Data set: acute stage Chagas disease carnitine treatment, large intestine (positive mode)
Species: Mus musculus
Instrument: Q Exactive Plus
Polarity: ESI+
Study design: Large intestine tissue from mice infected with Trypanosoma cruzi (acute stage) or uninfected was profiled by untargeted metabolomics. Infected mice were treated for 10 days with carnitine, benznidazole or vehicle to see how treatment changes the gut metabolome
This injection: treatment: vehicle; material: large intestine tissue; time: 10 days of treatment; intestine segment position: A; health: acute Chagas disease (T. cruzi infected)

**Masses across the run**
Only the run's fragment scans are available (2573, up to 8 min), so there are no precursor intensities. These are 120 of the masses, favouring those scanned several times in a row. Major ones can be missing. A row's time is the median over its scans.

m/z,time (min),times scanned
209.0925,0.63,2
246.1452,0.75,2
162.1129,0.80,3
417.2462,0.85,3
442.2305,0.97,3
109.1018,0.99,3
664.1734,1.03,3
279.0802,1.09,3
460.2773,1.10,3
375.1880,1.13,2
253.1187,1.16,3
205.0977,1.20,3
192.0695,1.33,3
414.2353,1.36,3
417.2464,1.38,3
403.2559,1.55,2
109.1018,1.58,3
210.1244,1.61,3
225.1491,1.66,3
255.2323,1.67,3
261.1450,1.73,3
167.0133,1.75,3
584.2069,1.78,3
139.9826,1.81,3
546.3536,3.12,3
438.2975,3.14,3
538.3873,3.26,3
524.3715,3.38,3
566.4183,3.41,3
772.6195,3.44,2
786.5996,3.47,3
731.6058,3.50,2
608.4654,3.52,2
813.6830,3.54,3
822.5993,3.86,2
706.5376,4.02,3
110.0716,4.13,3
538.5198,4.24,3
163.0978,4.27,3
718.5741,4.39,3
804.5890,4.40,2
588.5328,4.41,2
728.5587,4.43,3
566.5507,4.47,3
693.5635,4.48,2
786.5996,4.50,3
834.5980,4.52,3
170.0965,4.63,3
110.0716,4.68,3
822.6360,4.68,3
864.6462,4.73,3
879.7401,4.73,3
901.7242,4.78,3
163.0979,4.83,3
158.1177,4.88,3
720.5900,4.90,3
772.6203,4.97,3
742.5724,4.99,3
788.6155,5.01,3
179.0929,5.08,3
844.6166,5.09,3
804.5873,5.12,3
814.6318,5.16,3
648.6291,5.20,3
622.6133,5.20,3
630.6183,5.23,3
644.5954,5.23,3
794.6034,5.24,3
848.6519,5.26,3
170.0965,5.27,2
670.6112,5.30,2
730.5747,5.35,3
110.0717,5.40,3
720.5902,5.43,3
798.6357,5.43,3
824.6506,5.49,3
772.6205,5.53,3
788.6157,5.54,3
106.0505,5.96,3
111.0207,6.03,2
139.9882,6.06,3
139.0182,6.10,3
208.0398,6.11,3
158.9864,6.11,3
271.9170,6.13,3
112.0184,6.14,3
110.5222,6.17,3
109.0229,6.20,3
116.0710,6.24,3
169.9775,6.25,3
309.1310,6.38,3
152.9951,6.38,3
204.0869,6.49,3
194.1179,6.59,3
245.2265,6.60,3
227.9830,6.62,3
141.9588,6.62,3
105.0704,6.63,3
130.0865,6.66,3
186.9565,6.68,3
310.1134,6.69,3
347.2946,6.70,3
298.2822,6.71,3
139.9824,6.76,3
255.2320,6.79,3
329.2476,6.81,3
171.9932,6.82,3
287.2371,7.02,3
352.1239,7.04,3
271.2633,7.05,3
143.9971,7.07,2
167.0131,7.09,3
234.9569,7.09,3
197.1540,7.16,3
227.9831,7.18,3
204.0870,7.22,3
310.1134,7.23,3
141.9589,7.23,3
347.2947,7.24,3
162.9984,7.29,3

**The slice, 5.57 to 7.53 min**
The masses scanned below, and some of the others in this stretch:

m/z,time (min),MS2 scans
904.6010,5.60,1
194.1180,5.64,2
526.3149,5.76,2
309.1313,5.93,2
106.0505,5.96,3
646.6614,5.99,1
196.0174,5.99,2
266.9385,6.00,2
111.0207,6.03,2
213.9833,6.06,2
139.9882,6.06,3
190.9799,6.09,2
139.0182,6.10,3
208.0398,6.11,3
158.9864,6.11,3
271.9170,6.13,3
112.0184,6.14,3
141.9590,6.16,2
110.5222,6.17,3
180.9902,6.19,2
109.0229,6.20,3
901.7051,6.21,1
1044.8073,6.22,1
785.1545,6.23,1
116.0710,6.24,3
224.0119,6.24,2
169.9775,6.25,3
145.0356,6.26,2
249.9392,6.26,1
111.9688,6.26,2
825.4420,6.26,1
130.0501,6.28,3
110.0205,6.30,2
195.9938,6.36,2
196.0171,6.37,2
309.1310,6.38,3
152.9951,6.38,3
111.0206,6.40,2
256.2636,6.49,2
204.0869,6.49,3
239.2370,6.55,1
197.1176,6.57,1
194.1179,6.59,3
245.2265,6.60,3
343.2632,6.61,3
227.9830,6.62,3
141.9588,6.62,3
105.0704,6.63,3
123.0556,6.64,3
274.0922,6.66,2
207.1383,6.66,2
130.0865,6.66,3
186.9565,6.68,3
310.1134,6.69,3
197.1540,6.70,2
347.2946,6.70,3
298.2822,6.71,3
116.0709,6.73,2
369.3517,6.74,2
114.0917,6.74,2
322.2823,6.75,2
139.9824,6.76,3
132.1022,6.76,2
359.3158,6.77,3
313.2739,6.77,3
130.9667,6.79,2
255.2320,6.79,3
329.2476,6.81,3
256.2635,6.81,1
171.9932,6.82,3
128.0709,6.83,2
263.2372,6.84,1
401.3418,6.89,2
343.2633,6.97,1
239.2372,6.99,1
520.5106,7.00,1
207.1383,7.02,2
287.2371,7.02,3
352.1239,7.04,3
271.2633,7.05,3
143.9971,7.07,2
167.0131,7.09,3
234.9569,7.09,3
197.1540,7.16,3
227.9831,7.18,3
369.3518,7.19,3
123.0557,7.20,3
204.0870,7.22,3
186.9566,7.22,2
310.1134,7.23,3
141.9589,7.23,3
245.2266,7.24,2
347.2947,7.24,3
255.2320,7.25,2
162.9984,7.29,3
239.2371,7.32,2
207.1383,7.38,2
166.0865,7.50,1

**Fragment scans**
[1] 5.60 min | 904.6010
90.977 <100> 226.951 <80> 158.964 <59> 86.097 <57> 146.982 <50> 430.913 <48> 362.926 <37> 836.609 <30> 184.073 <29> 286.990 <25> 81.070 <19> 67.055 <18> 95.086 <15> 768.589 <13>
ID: Small ions: 95.086 C7H11+, 86.097 C5H12N+, 81.070 C6H9+, 67.055 C5H7+. No formula scored well. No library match.

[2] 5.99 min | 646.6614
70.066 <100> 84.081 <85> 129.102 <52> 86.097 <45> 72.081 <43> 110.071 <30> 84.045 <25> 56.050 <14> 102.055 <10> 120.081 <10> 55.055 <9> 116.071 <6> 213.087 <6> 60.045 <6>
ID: Small ions: 120.081 C8H10N+, 116.071 C5H10NO2+, 110.071 C5H8N3+, 102.055 C4H8NO2+, 86.097 C5H12N+, 84.081 C5H10N+, 84.045 C4H6NO+, 72.081 C4H10N+, 70.066 C4H8N+, 60.045 C2H6NO+, 56.050 C3H6N+, 55.055 C4H7+. No formula scored well. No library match.

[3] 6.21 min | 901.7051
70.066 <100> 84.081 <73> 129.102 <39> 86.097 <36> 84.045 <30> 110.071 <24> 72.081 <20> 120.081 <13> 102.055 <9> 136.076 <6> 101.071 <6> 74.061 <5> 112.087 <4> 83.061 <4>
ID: Small ions: 120.081 C8H10N+, 110.071 C5H8N3+, 102.055 C4H8NO2+, 101.071 C4H9N2O+, 86.097 C5H12N+, 84.081 C5H10N+, 84.045 C4H6NO+, 72.081 C4H10N+, 70.066 C4H8N+. No formula scored well. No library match.

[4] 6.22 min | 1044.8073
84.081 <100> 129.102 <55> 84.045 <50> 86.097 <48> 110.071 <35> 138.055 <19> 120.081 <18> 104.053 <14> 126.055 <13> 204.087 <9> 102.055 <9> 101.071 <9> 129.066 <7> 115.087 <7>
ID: Small ions: 129.066 C5H9N2O2+, 120.081 C8H10N+, 115.087 C5H11N2O+, 102.055 C4H8NO2+, 101.071 C4H9N2O+, 86.097 C5H12N+, 84.081 C5H10N+, 84.045 C4H6NO+. No formula scored well. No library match.

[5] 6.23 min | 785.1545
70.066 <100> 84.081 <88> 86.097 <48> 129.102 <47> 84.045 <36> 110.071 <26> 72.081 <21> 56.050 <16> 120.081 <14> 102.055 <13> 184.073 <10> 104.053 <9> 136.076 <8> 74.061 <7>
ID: Small ions: 120.081 C8H10N+, 110.071 C5H8N3+, 102.055 C4H8NO2+, 86.097 C5H12N+, 84.081 C5H10N+, 84.045 C4H6NO+, 74.061 C3H8NO+, 72.081 C4H10N+, 70.066 C4H8N+, 56.050 C3H6N+. No formula scored well. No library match.

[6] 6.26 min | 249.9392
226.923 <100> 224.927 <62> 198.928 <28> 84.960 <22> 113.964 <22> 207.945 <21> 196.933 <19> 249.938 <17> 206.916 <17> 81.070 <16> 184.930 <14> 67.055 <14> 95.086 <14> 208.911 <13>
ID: Reads as inorganic or metal-containing ion.

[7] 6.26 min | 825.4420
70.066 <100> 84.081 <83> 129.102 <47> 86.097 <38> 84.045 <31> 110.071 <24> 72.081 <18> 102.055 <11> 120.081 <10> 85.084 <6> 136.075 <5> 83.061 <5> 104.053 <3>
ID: Small ions: 120.081 C8H10N+, 110.071 C5H8N3+, 102.055 C4H8NO2+, 86.097 C5H12N+, 84.081 C5H10N+, 84.045 C4H6NO+, 83.061 C4H7N2+, 72.081 C4H10N+, 70.066 C4H8N+. No formula scored well. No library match.

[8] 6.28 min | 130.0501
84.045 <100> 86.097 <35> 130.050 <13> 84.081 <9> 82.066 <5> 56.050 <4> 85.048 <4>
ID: [M+H]+ of C5H7NO3; probably Pyroglutamic acid, O=C1CCC(C(=O)O)N1 or a near isomer. Likely class: Carboxylic acids and derivatives.
Ranked candidates for C5H7NO3 [M+H]+: Pyroglutamic acid, O=C1CCC(C(=O)O)N1 0.44; 4-hydroxy-2,3-dihydro-1H-pyrrole-2-carboxylic acid, O=C(O)C1CC(O)=CN1 0.03; not listed 0.53
Annotated peaks: m/z 56.050 C3H6N+ (loss of C2H2O3); m/z 84.045 C4H6NO+ (loss of CH2O2); m/z 130.050 precursor

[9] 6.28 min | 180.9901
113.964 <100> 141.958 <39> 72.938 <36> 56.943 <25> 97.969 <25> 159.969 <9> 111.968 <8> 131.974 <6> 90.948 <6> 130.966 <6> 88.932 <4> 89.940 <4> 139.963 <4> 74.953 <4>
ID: Reads as inorganic or metal-containing ion.

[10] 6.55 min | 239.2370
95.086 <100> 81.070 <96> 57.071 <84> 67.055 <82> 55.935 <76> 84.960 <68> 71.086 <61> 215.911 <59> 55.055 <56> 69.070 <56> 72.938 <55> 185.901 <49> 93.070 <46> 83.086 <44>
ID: Small ions: 95.086 C7H11+, 83.086 C6H11+, 81.070 C6H9+, 71.086 C5H11+, 69.070 C5H9+, 67.055 C5H7+, 57.071 C4H9+, 55.055 C4H7+. No formula scored well. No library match.

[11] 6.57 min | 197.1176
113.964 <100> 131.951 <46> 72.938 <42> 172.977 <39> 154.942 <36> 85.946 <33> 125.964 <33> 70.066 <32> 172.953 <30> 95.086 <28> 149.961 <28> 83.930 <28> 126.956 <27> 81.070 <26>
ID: Small ions: 95.086 C7H11+, 81.070 C6H9+. No formula scored well. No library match.

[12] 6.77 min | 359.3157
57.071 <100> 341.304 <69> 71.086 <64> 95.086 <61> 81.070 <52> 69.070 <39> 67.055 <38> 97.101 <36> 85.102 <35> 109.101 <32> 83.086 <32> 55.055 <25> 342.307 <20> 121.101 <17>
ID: Likely formula C21H42O4 ([M+H]+, ion C21H43O4+).
Annotated peaks: m/z 55.055 C4H7+; m/z 57.071 C4H9+; m/z 67.055 C5H7+; m/z 69.070 C5H9+; m/z 71.086 C5H11+; m/z 81.070 C6H9+; m/z 83.086 C6H11+; m/z 85.102 C6H13+; m/z 95.086 C7H11+; m/z 97.101 C7H13+; m/z 109.101 C8H13+; m/z 121.101 C9H13+; m/z 341.304 C21H41O3+ (loss of H2O)

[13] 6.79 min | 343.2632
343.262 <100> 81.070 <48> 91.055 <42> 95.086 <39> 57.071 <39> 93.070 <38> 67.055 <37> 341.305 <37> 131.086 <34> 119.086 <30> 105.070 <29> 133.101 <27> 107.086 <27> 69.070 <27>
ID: Composition C23H35O2+; not identified further.
Annotated peaks: m/z 57.071 C4H9+; m/z 67.055 C5H7+; m/z 69.070 C5H9+; m/z 81.070 C6H9+; m/z 91.055 C7H7+; m/z 93.070 C7H9+; m/z 95.086 C7H11+; m/z 105.070 C8H9+; m/z 107.086 C8H11+; m/z 119.086 C9H11+; m/z 131.086 C10H11+; m/z 133.101 C10H13+; m/z 343.262 precursor

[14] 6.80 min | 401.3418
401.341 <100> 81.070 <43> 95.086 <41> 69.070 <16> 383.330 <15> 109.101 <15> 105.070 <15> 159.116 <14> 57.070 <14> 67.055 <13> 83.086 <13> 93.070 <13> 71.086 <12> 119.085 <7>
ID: Likely formula C27H44O2 ([M+H]+, ion C27H45O2+).
Ranked candidates for C27H44O2 [M+H]+: 5alpha-Cholestane-3,6-dione, CC(C)CCCC(C)C1CCC2C3CC(=O)C4CC(=O)CCC4(C)C3CCC12C 0.07; CC(C)CCCC(C)C1CCC2C3CCC4(O)C(=O)C=CCC4(C)C3CCC12C 0.07; CC(C)CCCC(C)C1CCC2C3C(C=O)=C4CC(O)CCC4(C)C3CCC12C 0.04; alfacalcidol, C=C1C(=CC=C2CCCC3(C)C2CCC3C(C)CCCC(C)C)CC(O)CC1O 0.04; CC(C)CCCC(C)C1CCC2C3CCC45OC4C(=O)CCC5(C)C3CCC12C 0.03; not listed 0.75
Annotated peaks: m/z 57.070 C4H9+; m/z 67.055 C5H7+; m/z 69.070 C5H9+; m/z 71.086 C5H11+; m/z 81.070 C6H9+; m/z 83.086 C6H11+; m/z 93.070 C7H9+; m/z 95.086 C7H11+; m/z 105.070 C8H9+; m/z 109.101 C8H13+; m/z 119.085 C9H11+; m/z 159.116 C12H15+; m/z 383.330 C27H43O+ (loss of H2O); m/z 401.341 precursor

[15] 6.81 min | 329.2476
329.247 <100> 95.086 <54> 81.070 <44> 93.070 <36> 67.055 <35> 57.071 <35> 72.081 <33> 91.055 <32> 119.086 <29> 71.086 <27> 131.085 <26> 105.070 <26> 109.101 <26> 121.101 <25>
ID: Composition C22H33O2+; not identified further.
Annotated peaks: m/z 57.071 C4H9+; m/z 67.055 C5H7+; m/z 71.086 C5H11+; m/z 81.070 C6H9+; m/z 91.055 C7H7+; m/z 93.070 C7H9+; m/z 95.086 C7H11+; m/z 105.070 C8H9+; m/z 109.101 C8H13+; m/z 119.086 C9H11+; m/z 121.101 C9H13+; m/z 131.085 C10H11+; m/z 329.247 precursor

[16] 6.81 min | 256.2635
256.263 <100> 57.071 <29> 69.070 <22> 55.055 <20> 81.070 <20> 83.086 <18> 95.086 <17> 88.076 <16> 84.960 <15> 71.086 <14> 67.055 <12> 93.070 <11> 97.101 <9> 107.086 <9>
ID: Likely formula C16H33NO ([M+H]+, ion C16H34NO+).
Ranked candidates for C16H33NO [M+H]+: Palmitamide, CCCCCCCCCCCCCCCC(N)=O 0.11; not listed 0.89
Annotated peaks: m/z 55.055 C4H7+; m/z 57.071 C4H9+; m/z 67.055 C5H7+; m/z 69.070 C5H9+; m/z 71.086 C5H11+; m/z 81.070 C6H9+; m/z 83.086 C6H11+; m/z 88.076 C4H10NO+; m/z 93.070 C7H9+; m/z 95.086 C7H11+; m/z 97.101 C7H13+; m/z 107.086 C8H11+; m/z 256.263 precursor

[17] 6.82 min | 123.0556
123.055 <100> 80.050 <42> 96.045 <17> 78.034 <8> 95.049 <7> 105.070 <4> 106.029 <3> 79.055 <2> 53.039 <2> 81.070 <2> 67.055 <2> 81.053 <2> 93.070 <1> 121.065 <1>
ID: Nicotinamide, C6H6N2O, [M+H]+, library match (level 2). SMILES NC(=O)c1cccnc1 The spectrum does not separate it from Isonicotinamide (NC(=O)c1ccncc1).
Annotated peaks: m/z 53.039 C4H5+ (loss of C2H2N2O); m/z 78.034 C5H4N+ (loss of CH3NO); m/z 80.050 C5H6N+ (loss of HNCO); m/z 96.045 C5H6NO+ (loss of HCN); m/z 106.029 C6H4NO+ (loss of NH3); m/z 123.055 precursor

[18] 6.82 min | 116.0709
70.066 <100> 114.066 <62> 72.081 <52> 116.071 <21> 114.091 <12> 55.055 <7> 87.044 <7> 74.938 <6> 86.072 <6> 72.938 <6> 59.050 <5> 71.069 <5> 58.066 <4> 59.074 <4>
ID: Likely formula C5H9NO2 ([M+H]+, ion C5H10NO2+).
Ranked candidates for C5H9NO2 [M+H]+: Proline, O=C(O)C1CCCN1 0.49; 2-imino-3-methylbutanoic acid, CC(C)C(=N)C(=O)O 0.04; 2-(prop-1-enylamino)acetic acid, CC=CNCC(=O)O 0.03; not listed 0.44
Annotated peaks: m/z 55.055 C4H7+ (loss of CH3NO2); m/z 58.066 C3H8N+ (loss of C2H2O2); m/z 59.050 C3H7O+ (loss of C2H3NO); m/z 70.066 C4H8N+ (loss of CH2O2); m/z 72.081 C4H10N+ (loss of CO2); m/z 87.044 C4H7O2+ (loss of CH3N); m/z 116.071 precursor

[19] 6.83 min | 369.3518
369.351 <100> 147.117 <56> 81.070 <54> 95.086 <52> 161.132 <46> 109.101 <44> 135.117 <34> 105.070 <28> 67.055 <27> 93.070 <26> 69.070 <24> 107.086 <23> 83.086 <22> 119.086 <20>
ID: Composition C27H45+; not identified further.
Annotated peaks: m/z 67.055 C5H7+; m/z 69.070 C5H9+; m/z 81.070 C6H9+; m/z 83.086 C6H11+; m/z 93.070 C7H9+; m/z 95.086 C7H11+; m/z 105.070 C8H9+; m/z 107.086 C8H11+; m/z 109.101 C8H13+; m/z 119.086 C9H11+; m/z 135.117 C10H15+; m/z 147.117 C11H15+; m/z 161.132 C12H17+; m/z 369.351 precursor

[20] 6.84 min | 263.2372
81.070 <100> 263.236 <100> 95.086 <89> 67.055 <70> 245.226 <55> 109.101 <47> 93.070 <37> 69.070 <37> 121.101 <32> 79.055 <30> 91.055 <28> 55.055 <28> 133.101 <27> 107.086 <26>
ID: Composition C18H31O+; not identified further. Likely class: Fatty Acyls.
Annotated peaks: m/z 55.055 C4H7+; m/z 67.055 C5H7+; m/z 69.070 C5H9+; m/z 79.055 C6H7+; m/z 81.070 C6H9+; m/z 91.055 C7H7+; m/z 93.070 C7H9+; m/z 95.086 C7H11+; m/z 107.086 C8H11+; m/z 109.101 C8H13+; m/z 121.101 C9H13+; m/z 133.101 C10H13+; m/z 245.226 C18H29+ (loss of H2O); m/z 263.236 precursor

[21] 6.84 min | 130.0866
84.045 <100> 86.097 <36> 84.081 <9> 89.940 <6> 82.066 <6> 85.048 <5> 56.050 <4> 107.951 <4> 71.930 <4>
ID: Composition C6H12NO2+; not identified further.
Annotated peaks: m/z 82.066 C5H8N+ (loss of CH4O2); m/z 84.045 C4H6NO+ (loss of C2H6O); m/z 84.081 C5H10N+ (loss of CH2O2); m/z 86.097 C5H12N+ (loss of CO2)

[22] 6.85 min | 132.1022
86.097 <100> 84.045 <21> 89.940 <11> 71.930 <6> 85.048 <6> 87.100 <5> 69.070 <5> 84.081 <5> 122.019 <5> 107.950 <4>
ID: Likely formula C6H13NO2 ([M+H]+, ion C6H14NO2+). Likely class: Carboxylic acids and derivatives.
Ranked candidates for C6H13NO2 [M+H]+: Leucine, CC(C)CC(N)C(=O)O 0.33; Isoleucine, CCC(C)C(N)C(=O)O 0.13; not listed 0.54
Annotated peaks: m/z 69.070 C5H9+ (loss of CH5NO2); m/z 84.045 C4H6NO+; m/z 84.081 C5H10N+ (loss of CH4O2); m/z 86.097 C5H12N+ (loss of CH2O2)

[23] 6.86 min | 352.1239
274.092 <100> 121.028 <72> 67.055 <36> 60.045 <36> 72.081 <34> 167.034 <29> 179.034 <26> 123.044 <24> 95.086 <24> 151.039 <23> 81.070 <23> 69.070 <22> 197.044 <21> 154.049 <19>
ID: Likely formula C13H21NO10 ([M+H]+, ion C13H22NO10+).
Ranked candidates for C13H21NO10 [M+H]+: N-Acetyl-9-O-acetylneuraminic acid, CC(=O)NC1C(O)CC(O)(C(=O)O)OC1C(O)C(O)COC(C)=O 0.12; CC(=O)NC1C(OC(C)=O)CC(O)(C(=O)O)OC1C(O)C(O)CO 0.10; 7-O-Acetyl-N-acetylneuraminic acid, CC(=O)NC1C(O)CC(O)(C(=O)O)OC1C(OC(C)=O)C(O)CO 0.04; CC(=O)NC1C(O)CC(OC(C)=O)(C(=O)O)OC1C(O)C(O)CO 0.03; not listed 0.71
Annotated peaks: m/z 60.045 C2H6NO+; m/z 67.055 C5H7+; m/z 69.070 C5H9+; m/z 72.081 C4H10N+; m/z 81.070 C6H9+; m/z 95.086 C7H11+; m/z 121.028 C7H5O2+; m/z 123.044 C7H7O2+; m/z 151.039 C8H7O3+; m/z 154.049 C7H8NO3+; m/z 167.034 C8H7O4+; m/z 179.034 C9H7O4+; m/z 274.092 C11H16NO7+ (loss of C2H6O3)

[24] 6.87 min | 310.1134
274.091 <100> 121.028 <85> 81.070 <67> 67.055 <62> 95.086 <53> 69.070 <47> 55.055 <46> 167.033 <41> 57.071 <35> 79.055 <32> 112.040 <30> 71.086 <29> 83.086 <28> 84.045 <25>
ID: Likely formula C11H19NO9 ([M+H]+, ion C11H20NO9+).
Annotated peaks: m/z 55.055 C4H7+; m/z 57.071 C4H9+; m/z 67.055 C5H7+; m/z 69.070 C5H9+; m/z 71.086 C5H11+; m/z 79.055 C6H7+; m/z 81.070 C6H9+; m/z 83.086 C6H11+; m/z 84.045 C4H6NO+; m/z 95.086 C7H11+; m/z 112.040 C5H6NO2+; m/z 121.028 C7H5O2+; m/z 167.033 C8H7O4+; m/z 274.091 C11H16NO7+ (loss of 2 H2O)

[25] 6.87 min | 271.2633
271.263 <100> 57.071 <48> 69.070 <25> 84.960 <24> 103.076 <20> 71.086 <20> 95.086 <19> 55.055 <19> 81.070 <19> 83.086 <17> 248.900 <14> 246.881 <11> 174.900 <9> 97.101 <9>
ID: Likely formula C17H34O2 ([M+H]+, ion C17H35O2+).
Annotated peaks: m/z 55.055 C4H7+; m/z 57.071 C4H9+; m/z 69.070 C5H9+; m/z 71.086 C5H11+; m/z 81.070 C6H9+; m/z 83.086 C6H11+; m/z 95.086 C7H11+; m/z 97.101 C7H13+; m/z 103.076 C5H11O2+; m/z 271.263 precursor

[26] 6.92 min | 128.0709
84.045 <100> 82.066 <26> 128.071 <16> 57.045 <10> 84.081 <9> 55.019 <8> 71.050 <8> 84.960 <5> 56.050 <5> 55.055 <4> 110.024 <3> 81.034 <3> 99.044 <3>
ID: Composition C6H10NO2+; not identified further.
Annotated peaks: m/z 55.019 C3H3O+ (loss of C3H7NO); m/z 56.050 C3H6N+ (loss of C3H4O2); m/z 71.050 C4H7O+ (loss of C2H3NO); m/z 82.066 C5H8N+ (loss of CH2O2); m/z 84.045 C4H6NO+ (loss of C2H4O); m/z 84.081 C5H10N+ (loss of CO2); m/z 128.071 precursor

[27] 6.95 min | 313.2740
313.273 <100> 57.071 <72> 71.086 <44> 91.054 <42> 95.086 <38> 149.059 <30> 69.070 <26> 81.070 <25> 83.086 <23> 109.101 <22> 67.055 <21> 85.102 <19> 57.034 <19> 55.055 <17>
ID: Composition C19H37O3+; not identified further.
Annotated peaks: m/z 55.055 C4H7+; m/z 57.034 C3H5O+; m/z 57.071 C4H9+; m/z 67.055 C5H7+; m/z 69.070 C5H9+; m/z 71.086 C5H11+; m/z 81.070 C6H9+; m/z 83.086 C6H11+; m/z 85.102 C6H13+; m/z 91.054 C7H7+; m/z 95.086 C7H11+; m/z 109.101 C8H13+; m/z 313.273 precursor

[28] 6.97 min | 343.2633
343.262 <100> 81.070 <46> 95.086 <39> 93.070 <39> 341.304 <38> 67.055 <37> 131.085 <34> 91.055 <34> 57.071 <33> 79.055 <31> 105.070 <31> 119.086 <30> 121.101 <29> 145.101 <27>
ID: Composition C23H35O2+; not identified further. Likely class: Fatty Acyls.
Annotated peaks: m/z 57.071 C4H9+; m/z 67.055 C5H7+; m/z 79.055 C6H7+; m/z 81.070 C6H9+; m/z 91.055 C7H7+; m/z 93.070 C7H9+; m/z 95.086 C7H11+; m/z 105.070 C8H9+; m/z 119.086 C9H11+; m/z 121.101 C9H13+; m/z 131.085 C10H11+; m/z 145.101 C11H13+; m/z 343.262 precursor

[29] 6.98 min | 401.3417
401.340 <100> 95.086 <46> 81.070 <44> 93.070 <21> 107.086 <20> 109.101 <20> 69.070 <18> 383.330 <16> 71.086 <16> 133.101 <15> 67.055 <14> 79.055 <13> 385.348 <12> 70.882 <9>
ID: Likely formula C27H44O2 ([M+H]+, ion C27H45O2+).
Annotated peaks: m/z 67.055 C5H7+; m/z 69.070 C5H9+; m/z 71.086 C5H11+; m/z 79.055 C6H7+; m/z 81.070 C6H9+; m/z 93.070 C7H9+; m/z 95.086 C7H11+; m/z 107.086 C8H11+; m/z 109.101 C8H13+; m/z 133.101 C10H13+; m/z 383.330 C27H43O+ (loss of H2O); m/z 401.340 precursor

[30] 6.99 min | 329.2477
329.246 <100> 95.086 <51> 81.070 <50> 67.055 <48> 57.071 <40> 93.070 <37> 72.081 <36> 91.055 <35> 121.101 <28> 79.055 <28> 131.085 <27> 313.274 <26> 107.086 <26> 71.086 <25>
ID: Composition C22H33O2+; not identified further.
Annotated peaks: m/z 57.071 C4H9+; m/z 67.055 C5H7+; m/z 71.086 C5H11+; m/z 79.055 C6H7+; m/z 81.070 C6H9+; m/z 91.055 C7H7+; m/z 93.070 C7H9+; m/z 95.086 C7H11+; m/z 107.086 C8H11+; m/z 121.101 C9H13+; m/z 131.085 C10H11+; m/z 329.246 precursor

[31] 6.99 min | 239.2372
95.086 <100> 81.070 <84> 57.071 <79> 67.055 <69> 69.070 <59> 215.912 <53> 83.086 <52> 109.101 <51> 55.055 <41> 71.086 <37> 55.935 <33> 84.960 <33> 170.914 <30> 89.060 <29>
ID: Composition C16H31O+; not identified further.
Ranked candidates: hexadec-1-yn-3-ol, C#CC(O)CCCCCCCCCCCCC as [M+H]+ 0.08; Palmitic acid, CCCCCCCCCCCCCCCC(=O)O as [M+H-H2O]+ 0.06; not listed 0.86
Annotated peaks: m/z 55.055 C4H7+; m/z 57.071 C4H9+; m/z 67.055 C5H7+; m/z 69.070 C5H9+; m/z 71.086 C5H11+; m/z 81.070 C6H9+; m/z 83.086 C6H11+; m/z 95.086 C7H11+; m/z 109.101 C8H13+

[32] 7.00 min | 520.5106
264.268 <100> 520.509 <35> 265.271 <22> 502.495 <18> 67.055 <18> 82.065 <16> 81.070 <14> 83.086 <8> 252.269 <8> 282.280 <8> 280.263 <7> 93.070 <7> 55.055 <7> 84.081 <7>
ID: The fragments point to ceramide: Cer 18:1;O2/16:0, C34H67NO3, [M+H-H2O]+.
Annotated peaks: m/z 55.055 C4H7+; m/z 67.055 C5H7+; m/z 81.070 C6H9+; m/z 82.065 C5H8N+; m/z 83.086 C6H11+; m/z 84.081 C5H10N+; m/z 93.070 C7H9+; m/z 252.269 C17H34N+; m/z 264.268 C18H34N+; m/z 280.263 C18H34NO+; m/z 282.280 C18H36NO+; m/z 520.509 precursor

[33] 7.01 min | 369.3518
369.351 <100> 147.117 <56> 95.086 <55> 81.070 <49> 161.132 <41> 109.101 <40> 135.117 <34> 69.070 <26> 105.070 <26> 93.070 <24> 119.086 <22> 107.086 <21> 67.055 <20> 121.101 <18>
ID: Composition C27H45+; not identified further. Likely class: Steroids and steroid derivatives.
Annotated peaks: m/z 67.055 C5H7+; m/z 69.070 C5H9+; m/z 81.070 C6H9+; m/z 93.070 C7H9+; m/z 95.086 C7H11+; m/z 105.070 C8H9+; m/z 107.086 C8H11+; m/z 109.101 C8H13+; m/z 119.086 C9H11+; m/z 121.101 C9H13+; m/z 135.117 C10H15+; m/z 147.117 C11H15+; m/z 161.132 C12H17+; m/z 369.351 precursor

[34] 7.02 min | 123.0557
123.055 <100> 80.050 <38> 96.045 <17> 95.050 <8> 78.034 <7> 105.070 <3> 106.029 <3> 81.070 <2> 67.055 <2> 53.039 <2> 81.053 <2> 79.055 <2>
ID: [M+H]+ of C6H6N2O. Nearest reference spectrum Nicotinamide, NC(=O)c1cccnc1; the fit is partial, so an isomer is as likely. Ambiguous: Isonicotinamide (NC(=O)c1ccncc1) fits too.
Annotated peaks: m/z 53.039 C4H5+ (loss of C2H2N2O); m/z 78.034 C5H4N+ (loss of CH3NO); m/z 80.050 C5H6N+ (loss of HNCO); m/z 96.045 C5H6NO+ (loss of HCN); m/z 106.029 C6H4NO+ (loss of NH3); m/z 123.055 precursor

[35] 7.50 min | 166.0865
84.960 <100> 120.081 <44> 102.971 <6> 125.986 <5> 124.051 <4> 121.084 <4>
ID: Likely formula C9H11NO2 ([M+H]+, ion C9H12NO2+). Some main peaks are unassigned, so the spectrum may be mixed.

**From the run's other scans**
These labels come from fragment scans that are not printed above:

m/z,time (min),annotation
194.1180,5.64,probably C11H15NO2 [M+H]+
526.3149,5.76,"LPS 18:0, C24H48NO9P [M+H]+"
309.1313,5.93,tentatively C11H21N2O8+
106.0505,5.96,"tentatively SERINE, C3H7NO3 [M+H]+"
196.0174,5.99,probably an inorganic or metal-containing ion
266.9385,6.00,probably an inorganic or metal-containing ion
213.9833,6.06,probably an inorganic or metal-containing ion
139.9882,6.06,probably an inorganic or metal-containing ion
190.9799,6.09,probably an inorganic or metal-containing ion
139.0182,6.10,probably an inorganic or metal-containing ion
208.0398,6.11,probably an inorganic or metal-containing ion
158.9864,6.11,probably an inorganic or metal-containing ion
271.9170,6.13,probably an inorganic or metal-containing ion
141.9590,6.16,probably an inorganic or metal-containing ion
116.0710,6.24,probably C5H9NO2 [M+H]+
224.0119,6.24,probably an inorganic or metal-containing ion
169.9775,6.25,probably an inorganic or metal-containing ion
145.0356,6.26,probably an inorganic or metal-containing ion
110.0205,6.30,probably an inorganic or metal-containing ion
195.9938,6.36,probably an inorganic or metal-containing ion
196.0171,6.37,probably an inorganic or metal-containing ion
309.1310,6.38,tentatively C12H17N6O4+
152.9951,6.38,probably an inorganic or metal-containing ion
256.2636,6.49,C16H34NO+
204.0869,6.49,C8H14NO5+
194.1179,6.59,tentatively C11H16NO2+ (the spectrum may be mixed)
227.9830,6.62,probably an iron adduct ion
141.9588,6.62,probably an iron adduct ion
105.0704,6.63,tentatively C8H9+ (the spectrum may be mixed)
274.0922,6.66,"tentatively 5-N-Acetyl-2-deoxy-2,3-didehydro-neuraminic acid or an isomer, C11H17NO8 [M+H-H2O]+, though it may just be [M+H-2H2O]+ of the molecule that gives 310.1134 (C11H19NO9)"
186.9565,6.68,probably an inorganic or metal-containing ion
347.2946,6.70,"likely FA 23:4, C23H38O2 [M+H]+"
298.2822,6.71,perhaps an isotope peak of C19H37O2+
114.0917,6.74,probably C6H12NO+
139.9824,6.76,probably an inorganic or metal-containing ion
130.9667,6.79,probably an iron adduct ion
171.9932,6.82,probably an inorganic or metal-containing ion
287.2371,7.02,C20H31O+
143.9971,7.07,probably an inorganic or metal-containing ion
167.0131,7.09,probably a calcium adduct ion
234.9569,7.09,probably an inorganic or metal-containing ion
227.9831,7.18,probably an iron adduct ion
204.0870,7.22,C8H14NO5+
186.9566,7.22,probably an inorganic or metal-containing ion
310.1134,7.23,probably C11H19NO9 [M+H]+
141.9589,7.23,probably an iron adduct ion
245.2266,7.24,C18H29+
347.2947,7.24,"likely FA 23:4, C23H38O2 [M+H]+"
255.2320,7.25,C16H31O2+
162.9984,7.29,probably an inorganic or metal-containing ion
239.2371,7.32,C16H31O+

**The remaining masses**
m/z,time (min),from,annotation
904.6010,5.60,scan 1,unlabelled
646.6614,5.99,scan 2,unlabelled
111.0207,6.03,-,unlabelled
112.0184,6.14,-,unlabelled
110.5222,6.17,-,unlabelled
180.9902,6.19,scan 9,probably an inorganic or metal-containing ion
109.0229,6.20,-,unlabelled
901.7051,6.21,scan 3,unlabelled
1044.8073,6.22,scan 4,unlabelled
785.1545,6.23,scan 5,unlabelled
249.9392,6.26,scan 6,probably an inorganic or metal-containing ion
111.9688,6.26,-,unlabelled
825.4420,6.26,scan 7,unlabelled
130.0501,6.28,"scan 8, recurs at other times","likely Pyroglutamic acid or an isomer, C5H7NO3 [M+H]+ (perhaps background, or a peak's tail)"
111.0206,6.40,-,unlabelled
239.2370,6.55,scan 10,unlabelled
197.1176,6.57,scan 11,unlabelled
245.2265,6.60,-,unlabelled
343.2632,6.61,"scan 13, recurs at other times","C23H35O2+ (perhaps background, or a peak's tail)"
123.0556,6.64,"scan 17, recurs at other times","putatively Nicotinamide or an isomer, C6H6N2O [M+H]+ (perhaps background, or a peak's tail)"
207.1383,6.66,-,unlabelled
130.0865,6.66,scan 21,C6H12NO2+
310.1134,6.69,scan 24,probably C11H19NO9 [M+H]+
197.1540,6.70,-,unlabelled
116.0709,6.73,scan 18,probably C5H9NO2 [M+H]+
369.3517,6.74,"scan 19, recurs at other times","C27H45+ (perhaps background, or a peak's tail)"
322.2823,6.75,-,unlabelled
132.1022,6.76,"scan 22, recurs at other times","probably C6H13NO2 [M+H]+ (perhaps background, or a peak's tail)"
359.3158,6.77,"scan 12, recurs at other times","probably C21H42O4 [M+H]+ (perhaps background, or a peak's tail)"
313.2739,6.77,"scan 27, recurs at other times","C19H37O3+ (perhaps background, or a peak's tail)"
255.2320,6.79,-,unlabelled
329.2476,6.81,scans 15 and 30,C22H33O2+
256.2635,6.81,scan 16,probably C16H33NO [M+H]+
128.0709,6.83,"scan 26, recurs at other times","C6H10NO2+ (perhaps background, or a peak's tail)"
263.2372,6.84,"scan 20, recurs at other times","C18H31O+ (perhaps background, or a peak's tail)"
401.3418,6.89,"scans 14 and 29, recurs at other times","probably C27H44O2 [M+H]+ (perhaps background, or a peak's tail)"
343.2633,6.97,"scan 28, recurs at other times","C23H35O2+ (perhaps background, or a peak's tail)"
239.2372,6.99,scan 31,C16H31O+
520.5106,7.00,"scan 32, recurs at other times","Cer 18:1;O2/16:0, C34H67NO3 [M+H-H2O]+ (perhaps background, or a peak's tail)"
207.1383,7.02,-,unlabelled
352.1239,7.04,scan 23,probably C13H21NO10 [M+H]+
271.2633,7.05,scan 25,probably C17H34O2 [M+H]+
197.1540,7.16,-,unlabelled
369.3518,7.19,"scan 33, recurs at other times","C27H45+ (perhaps background, or a peak's tail)"
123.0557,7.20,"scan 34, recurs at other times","tentatively Nicotinamide or an isomer, C6H6N2O [M+H]+ (perhaps background, or a peak's tail)"
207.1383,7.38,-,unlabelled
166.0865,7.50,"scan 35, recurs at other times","probably C9H11NO2 [M+H]+ (the spectrum may be mixed) (perhaps background, or a peak's tail)"